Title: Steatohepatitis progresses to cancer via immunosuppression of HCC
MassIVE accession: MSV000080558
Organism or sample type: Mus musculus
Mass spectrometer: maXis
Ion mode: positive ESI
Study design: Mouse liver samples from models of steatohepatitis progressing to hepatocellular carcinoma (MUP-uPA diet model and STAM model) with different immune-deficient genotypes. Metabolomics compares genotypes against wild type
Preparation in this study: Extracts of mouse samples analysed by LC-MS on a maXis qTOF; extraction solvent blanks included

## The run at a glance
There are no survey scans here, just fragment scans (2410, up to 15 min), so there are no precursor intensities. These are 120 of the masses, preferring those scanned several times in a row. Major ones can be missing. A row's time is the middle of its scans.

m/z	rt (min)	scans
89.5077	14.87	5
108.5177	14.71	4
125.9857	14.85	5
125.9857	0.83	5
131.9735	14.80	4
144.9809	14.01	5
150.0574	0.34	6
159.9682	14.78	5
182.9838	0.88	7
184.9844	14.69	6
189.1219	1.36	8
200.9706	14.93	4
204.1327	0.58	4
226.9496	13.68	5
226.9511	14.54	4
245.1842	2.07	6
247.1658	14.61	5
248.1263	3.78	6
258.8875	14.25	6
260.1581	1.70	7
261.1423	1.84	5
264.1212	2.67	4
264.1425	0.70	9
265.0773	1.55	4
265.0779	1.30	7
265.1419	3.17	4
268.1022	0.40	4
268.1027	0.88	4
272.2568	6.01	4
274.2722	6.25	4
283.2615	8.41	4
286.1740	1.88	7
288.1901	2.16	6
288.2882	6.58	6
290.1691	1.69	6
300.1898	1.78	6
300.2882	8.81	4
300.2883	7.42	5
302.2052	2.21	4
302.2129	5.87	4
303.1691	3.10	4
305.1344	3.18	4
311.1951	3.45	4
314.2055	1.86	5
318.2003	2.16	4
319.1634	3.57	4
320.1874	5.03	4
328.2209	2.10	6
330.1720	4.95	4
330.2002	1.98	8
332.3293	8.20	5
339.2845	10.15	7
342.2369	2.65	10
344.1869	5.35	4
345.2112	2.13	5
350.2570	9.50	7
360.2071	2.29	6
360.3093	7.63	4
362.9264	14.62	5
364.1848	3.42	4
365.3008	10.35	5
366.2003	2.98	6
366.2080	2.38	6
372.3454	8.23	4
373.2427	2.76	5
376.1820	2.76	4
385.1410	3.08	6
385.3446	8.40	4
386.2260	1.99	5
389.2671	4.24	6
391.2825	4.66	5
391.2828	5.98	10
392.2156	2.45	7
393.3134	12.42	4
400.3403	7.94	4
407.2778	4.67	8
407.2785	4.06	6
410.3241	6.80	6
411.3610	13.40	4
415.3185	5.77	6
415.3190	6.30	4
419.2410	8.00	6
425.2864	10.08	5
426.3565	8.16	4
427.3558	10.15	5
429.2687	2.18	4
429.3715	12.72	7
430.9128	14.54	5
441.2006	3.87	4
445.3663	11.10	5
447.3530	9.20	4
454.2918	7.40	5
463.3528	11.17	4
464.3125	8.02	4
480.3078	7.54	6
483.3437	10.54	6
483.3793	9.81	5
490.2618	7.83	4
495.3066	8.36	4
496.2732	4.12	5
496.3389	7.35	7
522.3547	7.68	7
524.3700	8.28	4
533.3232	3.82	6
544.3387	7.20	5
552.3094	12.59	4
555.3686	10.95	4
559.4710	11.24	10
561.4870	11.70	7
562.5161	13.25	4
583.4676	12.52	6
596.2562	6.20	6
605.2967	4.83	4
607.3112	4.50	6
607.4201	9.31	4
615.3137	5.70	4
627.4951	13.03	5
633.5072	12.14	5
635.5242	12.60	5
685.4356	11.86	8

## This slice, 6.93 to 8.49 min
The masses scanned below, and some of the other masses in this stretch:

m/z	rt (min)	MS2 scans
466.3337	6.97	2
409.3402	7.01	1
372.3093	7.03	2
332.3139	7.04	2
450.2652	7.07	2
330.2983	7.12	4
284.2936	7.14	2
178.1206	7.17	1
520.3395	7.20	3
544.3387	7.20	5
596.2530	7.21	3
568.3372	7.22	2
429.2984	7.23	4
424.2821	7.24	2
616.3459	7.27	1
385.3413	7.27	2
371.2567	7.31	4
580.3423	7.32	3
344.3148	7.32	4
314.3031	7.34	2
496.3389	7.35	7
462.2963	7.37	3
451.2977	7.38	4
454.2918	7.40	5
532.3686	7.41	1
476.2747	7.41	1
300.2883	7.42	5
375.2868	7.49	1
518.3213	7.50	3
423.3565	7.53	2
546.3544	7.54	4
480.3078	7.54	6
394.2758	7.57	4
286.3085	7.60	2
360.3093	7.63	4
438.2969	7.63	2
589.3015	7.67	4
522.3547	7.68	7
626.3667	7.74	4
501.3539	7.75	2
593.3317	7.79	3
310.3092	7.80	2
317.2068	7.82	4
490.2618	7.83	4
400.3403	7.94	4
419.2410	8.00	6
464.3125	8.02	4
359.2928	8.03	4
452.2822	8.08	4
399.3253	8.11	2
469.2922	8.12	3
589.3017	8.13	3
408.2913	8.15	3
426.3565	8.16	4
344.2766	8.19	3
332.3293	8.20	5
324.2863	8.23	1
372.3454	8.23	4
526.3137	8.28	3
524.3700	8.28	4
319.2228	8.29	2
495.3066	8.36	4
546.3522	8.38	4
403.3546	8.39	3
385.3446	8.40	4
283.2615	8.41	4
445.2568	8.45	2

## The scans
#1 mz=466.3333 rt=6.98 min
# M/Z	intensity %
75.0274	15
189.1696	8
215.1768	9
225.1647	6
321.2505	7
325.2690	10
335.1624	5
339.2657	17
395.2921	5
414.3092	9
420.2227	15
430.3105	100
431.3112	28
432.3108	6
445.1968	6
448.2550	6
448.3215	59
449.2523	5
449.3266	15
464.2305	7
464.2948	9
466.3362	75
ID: Tentatively CSCCNC(=O)CCC(C)C1CCC2C3CCC4CC(O)CCC4(C)C3CC(O)C12C or a related isomer (C27H47NO3S, [M+H]+).
Annotated peaks: 466.3362: C27H48NO3S+ (precursor); 448.3215: C27H46NO2S+ loss of H2O; 430.3105: C27H44NOS+ loss of 2 H2O; 395.2921: C24H43O2S+ loss of C3H5NO; 339.2657: C24H35O+; 325.2690: C20H37O3+; 215.1768: C16H23+; 75.0274: C3H7S+
Candidates for C27H47NO3S [M+H]+, with the chance of each: CSCCNC(=O)CCC(C)C1CCC2C3CCC4CC(O)CCC4(C)C3CC(O)C12C (0.41); CSCCNC(=O)CCC(C)C1CCC2C3C(O)CC4CC(O)CCC4(C)C3CCC12C (0.21); not listed (0.38)

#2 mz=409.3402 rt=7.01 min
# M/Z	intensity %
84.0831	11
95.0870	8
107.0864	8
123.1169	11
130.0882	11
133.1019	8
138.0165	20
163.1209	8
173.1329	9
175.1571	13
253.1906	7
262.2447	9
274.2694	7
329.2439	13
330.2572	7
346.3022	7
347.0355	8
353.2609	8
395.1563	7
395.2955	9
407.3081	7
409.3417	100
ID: The ion is C24H45N2O3+. This scan alone may not settle the call.

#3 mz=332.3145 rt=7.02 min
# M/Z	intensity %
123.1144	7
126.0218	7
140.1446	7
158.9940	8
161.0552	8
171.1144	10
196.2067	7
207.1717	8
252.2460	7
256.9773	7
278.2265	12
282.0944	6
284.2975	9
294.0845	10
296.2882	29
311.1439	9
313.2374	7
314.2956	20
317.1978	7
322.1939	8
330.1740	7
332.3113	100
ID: The ion is C19H42NO3+. This scan alone may not settle the call.

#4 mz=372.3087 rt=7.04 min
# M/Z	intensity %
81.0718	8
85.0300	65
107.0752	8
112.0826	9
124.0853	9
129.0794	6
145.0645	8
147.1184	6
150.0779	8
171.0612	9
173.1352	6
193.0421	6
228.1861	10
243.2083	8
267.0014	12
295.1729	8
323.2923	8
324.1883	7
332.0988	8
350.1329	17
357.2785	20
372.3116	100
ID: The ion is C21H42NO4+. This scan alone may not settle the call. Some main peaks are unassigned, so the spectrum may be mixed.

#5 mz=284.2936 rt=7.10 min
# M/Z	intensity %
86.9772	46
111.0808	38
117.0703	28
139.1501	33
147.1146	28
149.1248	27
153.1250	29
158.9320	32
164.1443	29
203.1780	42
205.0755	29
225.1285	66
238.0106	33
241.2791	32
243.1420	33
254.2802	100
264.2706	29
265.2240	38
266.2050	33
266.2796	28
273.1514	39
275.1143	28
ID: Neutral losses: H2O to 266.2796, CH2O to 254.2802.

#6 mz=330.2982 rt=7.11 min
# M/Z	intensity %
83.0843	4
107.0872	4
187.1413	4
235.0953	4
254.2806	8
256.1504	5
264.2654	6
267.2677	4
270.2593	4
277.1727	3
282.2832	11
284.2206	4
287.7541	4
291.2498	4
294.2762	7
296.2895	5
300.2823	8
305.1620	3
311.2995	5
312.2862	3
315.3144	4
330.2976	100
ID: The ion is C19H40NO3+. This scan alone may not settle the call.

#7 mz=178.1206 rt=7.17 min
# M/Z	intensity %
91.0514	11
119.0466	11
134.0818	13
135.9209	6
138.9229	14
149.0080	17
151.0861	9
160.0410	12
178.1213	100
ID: The ion is C11H16NO+. This scan alone may not settle the call.

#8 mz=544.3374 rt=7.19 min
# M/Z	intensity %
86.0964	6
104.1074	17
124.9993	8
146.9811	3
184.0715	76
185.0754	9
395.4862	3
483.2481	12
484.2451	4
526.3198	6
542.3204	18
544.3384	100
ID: A weak lead: LPC 20:4, C28H50NO7P, [M+H]+.
Annotated peaks: 544.3384: C28H51NO7P+ (precursor); 184.0715: C5H15NO4P+; 124.9993: C2H6O4P+; 104.1074: C5H14NO+; 86.0964: C5H12N+

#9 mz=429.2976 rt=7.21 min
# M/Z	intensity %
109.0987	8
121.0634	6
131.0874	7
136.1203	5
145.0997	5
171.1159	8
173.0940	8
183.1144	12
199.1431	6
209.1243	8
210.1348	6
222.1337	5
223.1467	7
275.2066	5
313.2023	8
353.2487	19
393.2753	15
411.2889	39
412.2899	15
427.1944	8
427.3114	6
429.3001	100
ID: Tentative composition C27H41O4+.
Annotated peaks: 429.3001: C27H41O4+ (precursor); 411.2889: C27H39O3+ loss of H2O; 393.2753: C27H37O2+ loss of 2 H2O; 353.2487: C24H33O2+ loss of C3H8O2; 223.1467: C17H19+; 183.1144: C14H15+; 173.0940: C12H13O+; 171.1159: C13H15+; 145.0997: C11H13+; 121.0634: C8H9O+

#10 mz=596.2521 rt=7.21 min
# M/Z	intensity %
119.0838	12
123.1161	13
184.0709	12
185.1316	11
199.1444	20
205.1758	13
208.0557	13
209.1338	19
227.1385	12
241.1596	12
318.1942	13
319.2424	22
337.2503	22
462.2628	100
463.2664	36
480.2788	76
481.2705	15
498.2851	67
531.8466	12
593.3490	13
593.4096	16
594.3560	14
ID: Tentative composition C26H46NO10S2+.
Annotated peaks: 498.2851: C26H44NO6S+ loss of H2O4S; 209.1338: C13H21S+; 185.1316: C14H17+; 123.1161: C9H15+; 119.0838: C9H11+
Candidates for C26H45NO10S2 [M+H]+, with the chance of each: 3-Sulfocholyltaurine, CC(CCC(=O)NCCS(=O)(=O)O)C1CCC2C3C(O)CC4CC(OS(=O)(=O)O)CCC4(C)C3CC(O)C12C (0.20); CC(CCC(=O)NCCS(=O)(=O)O)C1CCC2C3C(OS(=O)(=O)O)CC4CC(O)CCC4(C)C3CC(O)C12C (0.05); not listed (0.75)

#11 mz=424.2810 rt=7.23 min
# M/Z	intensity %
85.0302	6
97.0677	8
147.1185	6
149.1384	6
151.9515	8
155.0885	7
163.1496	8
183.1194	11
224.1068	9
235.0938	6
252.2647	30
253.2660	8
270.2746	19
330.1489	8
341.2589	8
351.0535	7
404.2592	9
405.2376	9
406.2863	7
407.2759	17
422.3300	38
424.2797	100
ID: Tentative composition C20H43NO6P+. This scan alone may not settle the call.

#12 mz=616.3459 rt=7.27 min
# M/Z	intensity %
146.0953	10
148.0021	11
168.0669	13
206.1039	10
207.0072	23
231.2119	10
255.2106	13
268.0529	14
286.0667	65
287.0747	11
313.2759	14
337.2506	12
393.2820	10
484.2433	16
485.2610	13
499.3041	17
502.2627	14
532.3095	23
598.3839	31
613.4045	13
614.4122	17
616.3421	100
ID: C27H55NO12P+; most likely C27H54NO12P as [M+H]+. No structure assigned. This scan alone may not settle the call.
Annotated peaks: 616.3421: C27H55NO12P+ (precursor); 484.2433: C24H39NO7P+; 393.2820: C20H41O7+; 287.0747: C12H15O8+; 255.2106: C19H27+; 146.0953: C10H12N+

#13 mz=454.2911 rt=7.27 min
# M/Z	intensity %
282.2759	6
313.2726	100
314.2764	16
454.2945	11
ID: LPE 16:0, C21H44NO7P, [M+H]+; lysophosphatidylethanolamine by its class-specific fragments.
Annotated peaks: 454.2945: C21H45NO7P+ (precursor); 313.2726: C19H37O3+; 282.2759: C18H36NO+

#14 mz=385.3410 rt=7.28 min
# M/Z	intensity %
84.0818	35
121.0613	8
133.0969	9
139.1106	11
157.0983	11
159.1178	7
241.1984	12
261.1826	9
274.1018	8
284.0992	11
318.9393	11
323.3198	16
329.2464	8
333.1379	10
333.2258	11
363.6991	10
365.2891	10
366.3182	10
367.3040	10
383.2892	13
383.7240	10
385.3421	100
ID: The ion is C22H45N2O3+. This scan alone may not settle the call.

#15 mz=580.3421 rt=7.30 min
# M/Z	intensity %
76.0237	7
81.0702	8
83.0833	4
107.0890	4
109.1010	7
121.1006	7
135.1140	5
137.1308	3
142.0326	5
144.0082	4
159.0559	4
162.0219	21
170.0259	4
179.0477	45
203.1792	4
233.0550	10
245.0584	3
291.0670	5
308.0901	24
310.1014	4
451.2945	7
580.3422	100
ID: Tentatively CC(C)=CCCC(C)=CCCC(C)=CCCC(C)=CCSCC(NC(=O)CCC(N)C(=O)O)C(=O)NCC(=O)O or a related isomer (C30H49N3O6S, [M+H]+). Likely class: Carboxylic acids and derivatives.
Annotated peaks: 580.3422: C30H50N3O6S+ (precursor); 451.2945: C25H43N2O3S+; 291.0670: C15H15O4S+; 233.0550: C11H9N2O4+; 203.1792: C15H23+; 170.0259: C7H8NO2S+; 162.0219: C5H8NO3S+; 159.0559: C9H7N2O+; 137.1308: C10H17+; 121.1006: C9H13+; 109.1010: C8H13+; 83.0833: C6H11+; 81.0702: C6H9+

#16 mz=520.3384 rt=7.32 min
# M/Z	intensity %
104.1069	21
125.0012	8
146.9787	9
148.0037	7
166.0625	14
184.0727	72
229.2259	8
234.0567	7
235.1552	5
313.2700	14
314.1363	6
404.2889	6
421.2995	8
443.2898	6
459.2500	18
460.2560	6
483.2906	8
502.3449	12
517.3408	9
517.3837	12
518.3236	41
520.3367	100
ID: Probably LPC 18:2, C26H50NO7P, as [M+H]+.
Annotated peaks: 520.3367: C26H51NO7P+ (precursor); 443.2898: C24H44O5P+ loss of C2H7NO2; 404.2889: C21H43NO4P+; 314.1363: C11H25NO7P+; 313.2700: C19H37O3+; 104.1069: C5H14NO+

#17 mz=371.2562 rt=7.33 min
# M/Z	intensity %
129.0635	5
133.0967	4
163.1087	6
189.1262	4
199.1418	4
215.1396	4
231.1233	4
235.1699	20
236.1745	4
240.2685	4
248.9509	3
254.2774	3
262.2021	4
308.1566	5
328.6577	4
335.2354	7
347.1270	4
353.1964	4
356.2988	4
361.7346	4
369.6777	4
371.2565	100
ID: The ion is C24H35O3+. This scan alone may not settle the call.

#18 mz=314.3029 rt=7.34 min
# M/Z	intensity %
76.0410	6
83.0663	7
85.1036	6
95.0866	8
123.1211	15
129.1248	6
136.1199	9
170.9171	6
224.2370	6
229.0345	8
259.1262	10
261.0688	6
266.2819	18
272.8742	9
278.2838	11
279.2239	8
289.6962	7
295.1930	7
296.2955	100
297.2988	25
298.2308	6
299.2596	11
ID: The ion is C19H40NO2+. This scan alone may not settle the call.
Annotated peaks: 296.2955: C19H38NO+ loss of H2O; 278.2838: C19H36N+ loss of 2 H2O; 266.2819: C18H36N+ loss of CH4O2; 224.2370: C15H30N+ loss of C4H10O2; 95.0866: C7H11+

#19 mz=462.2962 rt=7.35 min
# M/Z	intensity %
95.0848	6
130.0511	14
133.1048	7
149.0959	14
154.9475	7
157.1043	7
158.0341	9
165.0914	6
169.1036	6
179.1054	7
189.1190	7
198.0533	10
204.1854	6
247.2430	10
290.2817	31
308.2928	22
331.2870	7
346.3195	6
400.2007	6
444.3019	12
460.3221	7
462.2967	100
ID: Tentative composition C23H45NO6P+. This scan alone may not settle the call.

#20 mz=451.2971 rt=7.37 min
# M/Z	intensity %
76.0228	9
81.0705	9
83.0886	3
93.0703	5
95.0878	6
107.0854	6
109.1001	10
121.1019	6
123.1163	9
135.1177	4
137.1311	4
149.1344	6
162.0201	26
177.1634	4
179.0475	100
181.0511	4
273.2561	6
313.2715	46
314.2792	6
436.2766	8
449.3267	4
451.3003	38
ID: Tentative composition C25H43N2O3S+. This scan alone may not settle the call.
Annotated peaks: 451.3003: C25H43N2O3S+ (precursor); 313.2715: C19H37O3+; 273.2561: C20H33+; 162.0201: C5H8NO3S+; 137.1311: C10H17+; 135.1177: C10H15+; 123.1163: C9H15+; 121.1019: C9H13+; 109.1001: C8H13+; 107.0854: C8H11+; 93.0703: C7H9+; 81.0705: C6H9+
Candidates for C25H42N2O3S [M+H]+, with the chance of each: S-[(2E,6E,10E)-geranylgeranyl]-cysteinylglycine, CC(C)=CCCC(C)=CCCC(C)=CCCC(C)=CCSCC(N)C(=O)NCC(=O)O (0.27); not listed (0.73)

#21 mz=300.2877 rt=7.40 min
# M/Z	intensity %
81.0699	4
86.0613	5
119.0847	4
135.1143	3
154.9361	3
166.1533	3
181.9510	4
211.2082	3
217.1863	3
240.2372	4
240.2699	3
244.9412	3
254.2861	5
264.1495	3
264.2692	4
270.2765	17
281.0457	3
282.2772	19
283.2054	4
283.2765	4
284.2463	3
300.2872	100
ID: The ion is C18H38NO2+.

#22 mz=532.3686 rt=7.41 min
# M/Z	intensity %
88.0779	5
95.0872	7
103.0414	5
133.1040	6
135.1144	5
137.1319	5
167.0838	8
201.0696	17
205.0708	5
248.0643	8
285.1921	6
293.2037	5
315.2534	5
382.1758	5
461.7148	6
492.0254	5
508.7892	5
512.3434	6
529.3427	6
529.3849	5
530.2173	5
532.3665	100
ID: Fragments with one fitting formula: 137.1319 C10H17+.

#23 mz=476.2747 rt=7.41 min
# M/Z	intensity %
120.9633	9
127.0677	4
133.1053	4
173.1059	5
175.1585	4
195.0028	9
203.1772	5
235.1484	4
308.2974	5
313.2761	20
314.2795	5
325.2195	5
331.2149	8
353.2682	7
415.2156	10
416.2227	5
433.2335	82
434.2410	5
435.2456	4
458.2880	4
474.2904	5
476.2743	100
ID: Comes out with scan 13, and the two masses fit one molecule, C21H44NO7P, as [M+H]+ there and [M+Na]+ here. A weak lead: LPE 16:0, C21H44NO7P, [M+Na]+.
Annotated peaks: 476.2743: C21H44NNaO7P+ (precursor); 433.2335: C19H39NaO7P+ loss of C2H5N; 415.2156: C19H37NaO6P+ loss of C2H7NO; 235.1484: C18H19+

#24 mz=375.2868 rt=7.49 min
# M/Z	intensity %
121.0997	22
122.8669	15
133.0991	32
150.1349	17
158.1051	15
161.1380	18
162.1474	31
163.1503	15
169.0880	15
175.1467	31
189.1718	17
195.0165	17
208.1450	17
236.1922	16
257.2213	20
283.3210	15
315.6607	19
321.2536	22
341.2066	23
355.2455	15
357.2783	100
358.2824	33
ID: Tentative composition C24H39O3+. Some main peaks are unassigned, so the spectrum may be mixed.

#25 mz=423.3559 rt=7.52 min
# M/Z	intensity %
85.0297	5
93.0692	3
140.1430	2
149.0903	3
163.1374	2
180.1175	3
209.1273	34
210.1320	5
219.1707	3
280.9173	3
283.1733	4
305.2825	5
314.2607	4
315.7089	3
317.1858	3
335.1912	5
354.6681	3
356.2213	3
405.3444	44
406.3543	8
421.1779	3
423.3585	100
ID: Neutral losses: H2O to 405.3444. Ranked ion formulas (unconfirmed): C25H47N2O3+ 0.84. Top candidate: [M+H]+ of C25H46N2O3. If C25H47N2O3+: assigned ions: 405.3444 C25H45N2O2+, 305.2825 C21H37O+, 209.1273 C11H17N2O2+, 149.0903 C5H13N2O3+, 140.1430 C9H18N+, 93.0692 C7H9+.

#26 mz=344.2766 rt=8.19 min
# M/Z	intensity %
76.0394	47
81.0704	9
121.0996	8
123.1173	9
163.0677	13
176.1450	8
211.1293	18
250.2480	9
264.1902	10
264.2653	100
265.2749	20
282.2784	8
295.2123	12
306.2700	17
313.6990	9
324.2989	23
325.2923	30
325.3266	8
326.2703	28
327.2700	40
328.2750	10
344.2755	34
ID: The ion is C19H38NO4+. This scan alone may not settle the call.
Annotated peaks: 344.2755: C19H38NO4+ (precursor); 326.2703: C19H36NO3+ loss of H2O; 282.2784: C18H36NO+ loss of CH2O3; 264.2653: C18H34N+ loss of CH4O4; 123.1173: C9H15+; 121.0996: C9H13+; 81.0704: C6H9+; 76.0394: C2H6NO2+

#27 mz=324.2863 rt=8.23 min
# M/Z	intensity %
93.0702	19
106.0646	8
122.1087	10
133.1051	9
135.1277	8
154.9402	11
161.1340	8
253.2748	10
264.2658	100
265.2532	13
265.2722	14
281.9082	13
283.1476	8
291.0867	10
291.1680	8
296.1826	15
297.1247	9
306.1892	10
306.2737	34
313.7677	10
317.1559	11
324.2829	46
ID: The ion is C20H38NO2+. This scan alone may not settle the call.
Annotated peaks: 265.2532: C18H33O+ loss of C2H5NO; 264.2658: C18H34N+ loss of C2H4O2; 106.0646: C7H8N+; 93.0702: C7H9+

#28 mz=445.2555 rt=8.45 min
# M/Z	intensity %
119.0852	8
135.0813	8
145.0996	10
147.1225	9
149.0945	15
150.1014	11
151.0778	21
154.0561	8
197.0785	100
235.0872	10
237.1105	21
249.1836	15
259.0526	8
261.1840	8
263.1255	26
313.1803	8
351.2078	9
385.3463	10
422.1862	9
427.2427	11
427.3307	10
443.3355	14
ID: Neutral losses: H2O to 427.2427. Fragments with one fitting formula: 147.1225 C5H15N4O+, 119.0852 C9H11+.

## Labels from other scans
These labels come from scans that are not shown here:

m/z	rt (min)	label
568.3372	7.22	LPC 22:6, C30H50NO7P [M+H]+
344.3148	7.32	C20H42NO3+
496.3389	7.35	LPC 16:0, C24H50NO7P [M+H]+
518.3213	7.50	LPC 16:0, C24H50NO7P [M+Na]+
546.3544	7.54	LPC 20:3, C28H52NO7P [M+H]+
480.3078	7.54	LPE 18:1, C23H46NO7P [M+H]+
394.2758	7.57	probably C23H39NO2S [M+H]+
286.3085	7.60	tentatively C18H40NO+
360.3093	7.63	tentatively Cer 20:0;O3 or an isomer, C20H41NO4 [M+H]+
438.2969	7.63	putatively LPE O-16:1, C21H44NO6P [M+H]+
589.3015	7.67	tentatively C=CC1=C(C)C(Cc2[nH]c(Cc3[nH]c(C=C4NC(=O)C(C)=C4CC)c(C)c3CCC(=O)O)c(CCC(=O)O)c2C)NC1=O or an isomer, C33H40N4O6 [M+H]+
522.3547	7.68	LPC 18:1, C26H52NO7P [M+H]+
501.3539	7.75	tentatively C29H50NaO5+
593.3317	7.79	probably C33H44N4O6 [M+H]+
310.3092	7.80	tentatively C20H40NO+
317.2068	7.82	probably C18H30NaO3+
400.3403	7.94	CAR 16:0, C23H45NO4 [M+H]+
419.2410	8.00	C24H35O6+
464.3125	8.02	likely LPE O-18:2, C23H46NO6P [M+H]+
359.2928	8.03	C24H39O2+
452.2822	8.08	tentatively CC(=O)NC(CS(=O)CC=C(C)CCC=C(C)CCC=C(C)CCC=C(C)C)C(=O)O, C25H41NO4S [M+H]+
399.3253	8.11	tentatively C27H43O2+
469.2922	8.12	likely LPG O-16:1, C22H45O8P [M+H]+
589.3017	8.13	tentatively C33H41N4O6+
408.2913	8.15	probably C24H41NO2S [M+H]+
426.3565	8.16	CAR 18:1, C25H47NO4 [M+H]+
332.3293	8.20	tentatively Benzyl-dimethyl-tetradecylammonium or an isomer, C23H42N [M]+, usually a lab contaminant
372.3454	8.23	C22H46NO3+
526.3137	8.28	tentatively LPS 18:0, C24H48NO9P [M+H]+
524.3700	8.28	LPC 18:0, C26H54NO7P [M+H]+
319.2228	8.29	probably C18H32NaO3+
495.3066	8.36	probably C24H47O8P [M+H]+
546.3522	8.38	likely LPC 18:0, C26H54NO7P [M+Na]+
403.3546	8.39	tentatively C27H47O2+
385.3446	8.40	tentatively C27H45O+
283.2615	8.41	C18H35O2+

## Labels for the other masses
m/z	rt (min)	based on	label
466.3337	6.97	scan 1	tentatively CSCCNC(=O)CCC(C)C1CCC2C3CCC4CC(O)CCC4(C)C3CC(O)C12C or an isomer, C27H47NO3S [M+H]+
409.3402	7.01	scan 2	probably C24H45N2O3+
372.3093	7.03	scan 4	probably C21H42NO4+ (the spectrum may be mixed)
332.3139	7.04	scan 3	probably C19H42NO3+
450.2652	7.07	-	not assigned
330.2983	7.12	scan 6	probably C19H40NO3+
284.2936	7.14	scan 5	not assigned
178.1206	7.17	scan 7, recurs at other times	probably C11H16NO+ (perhaps background, or a peak's tail)
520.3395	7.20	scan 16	likely LPC 18:2, C26H50NO7P [M+H]+
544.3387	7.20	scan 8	tentatively LPC 20:4, C28H50NO7P [M+H]+
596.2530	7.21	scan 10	tentatively C26H46NO10S2+
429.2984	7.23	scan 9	tentatively C27H41O4+
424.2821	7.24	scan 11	tentatively C20H43NO6P+
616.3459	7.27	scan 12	probably C27H54NO12P [M+H]+
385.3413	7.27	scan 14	probably C22H45N2O3+
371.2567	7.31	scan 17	probably C24H35O3+
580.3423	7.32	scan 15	tentatively CC(C)=CCCC(C)=CCCC(C)=CCCC(C)=CCSCC(NC(=O)CCC(N)C(=O)O)C(=O)NCC(=O)O or an isomer, C30H49N3O6S [M+H]+
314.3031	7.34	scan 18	probably C19H40NO2+
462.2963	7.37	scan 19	tentatively C23H45NO6P+
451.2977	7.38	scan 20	tentatively C25H43N2O3S+
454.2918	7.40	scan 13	LPE 16:0, C21H44NO7P [M+H]+
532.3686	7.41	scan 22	not assigned
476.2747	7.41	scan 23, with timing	probably [M+Na]+ of the molecule that gives 454.2918 (LPE 16:0)
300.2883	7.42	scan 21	probably C18H38NO2+
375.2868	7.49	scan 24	tentatively C24H39O3+ (the spectrum may be mixed)
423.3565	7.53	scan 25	not assigned
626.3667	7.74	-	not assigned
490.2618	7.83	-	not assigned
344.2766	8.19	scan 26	probably C19H38NO4+
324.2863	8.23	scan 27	probably C20H38NO2+
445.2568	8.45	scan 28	not assigned

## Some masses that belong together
- At 7.40 min, 2 masses probably come from one molecule, LPE 16:0 (C21H44NO7P): 454.2918 [M+H]+ and 476.2747 [M+Na]+.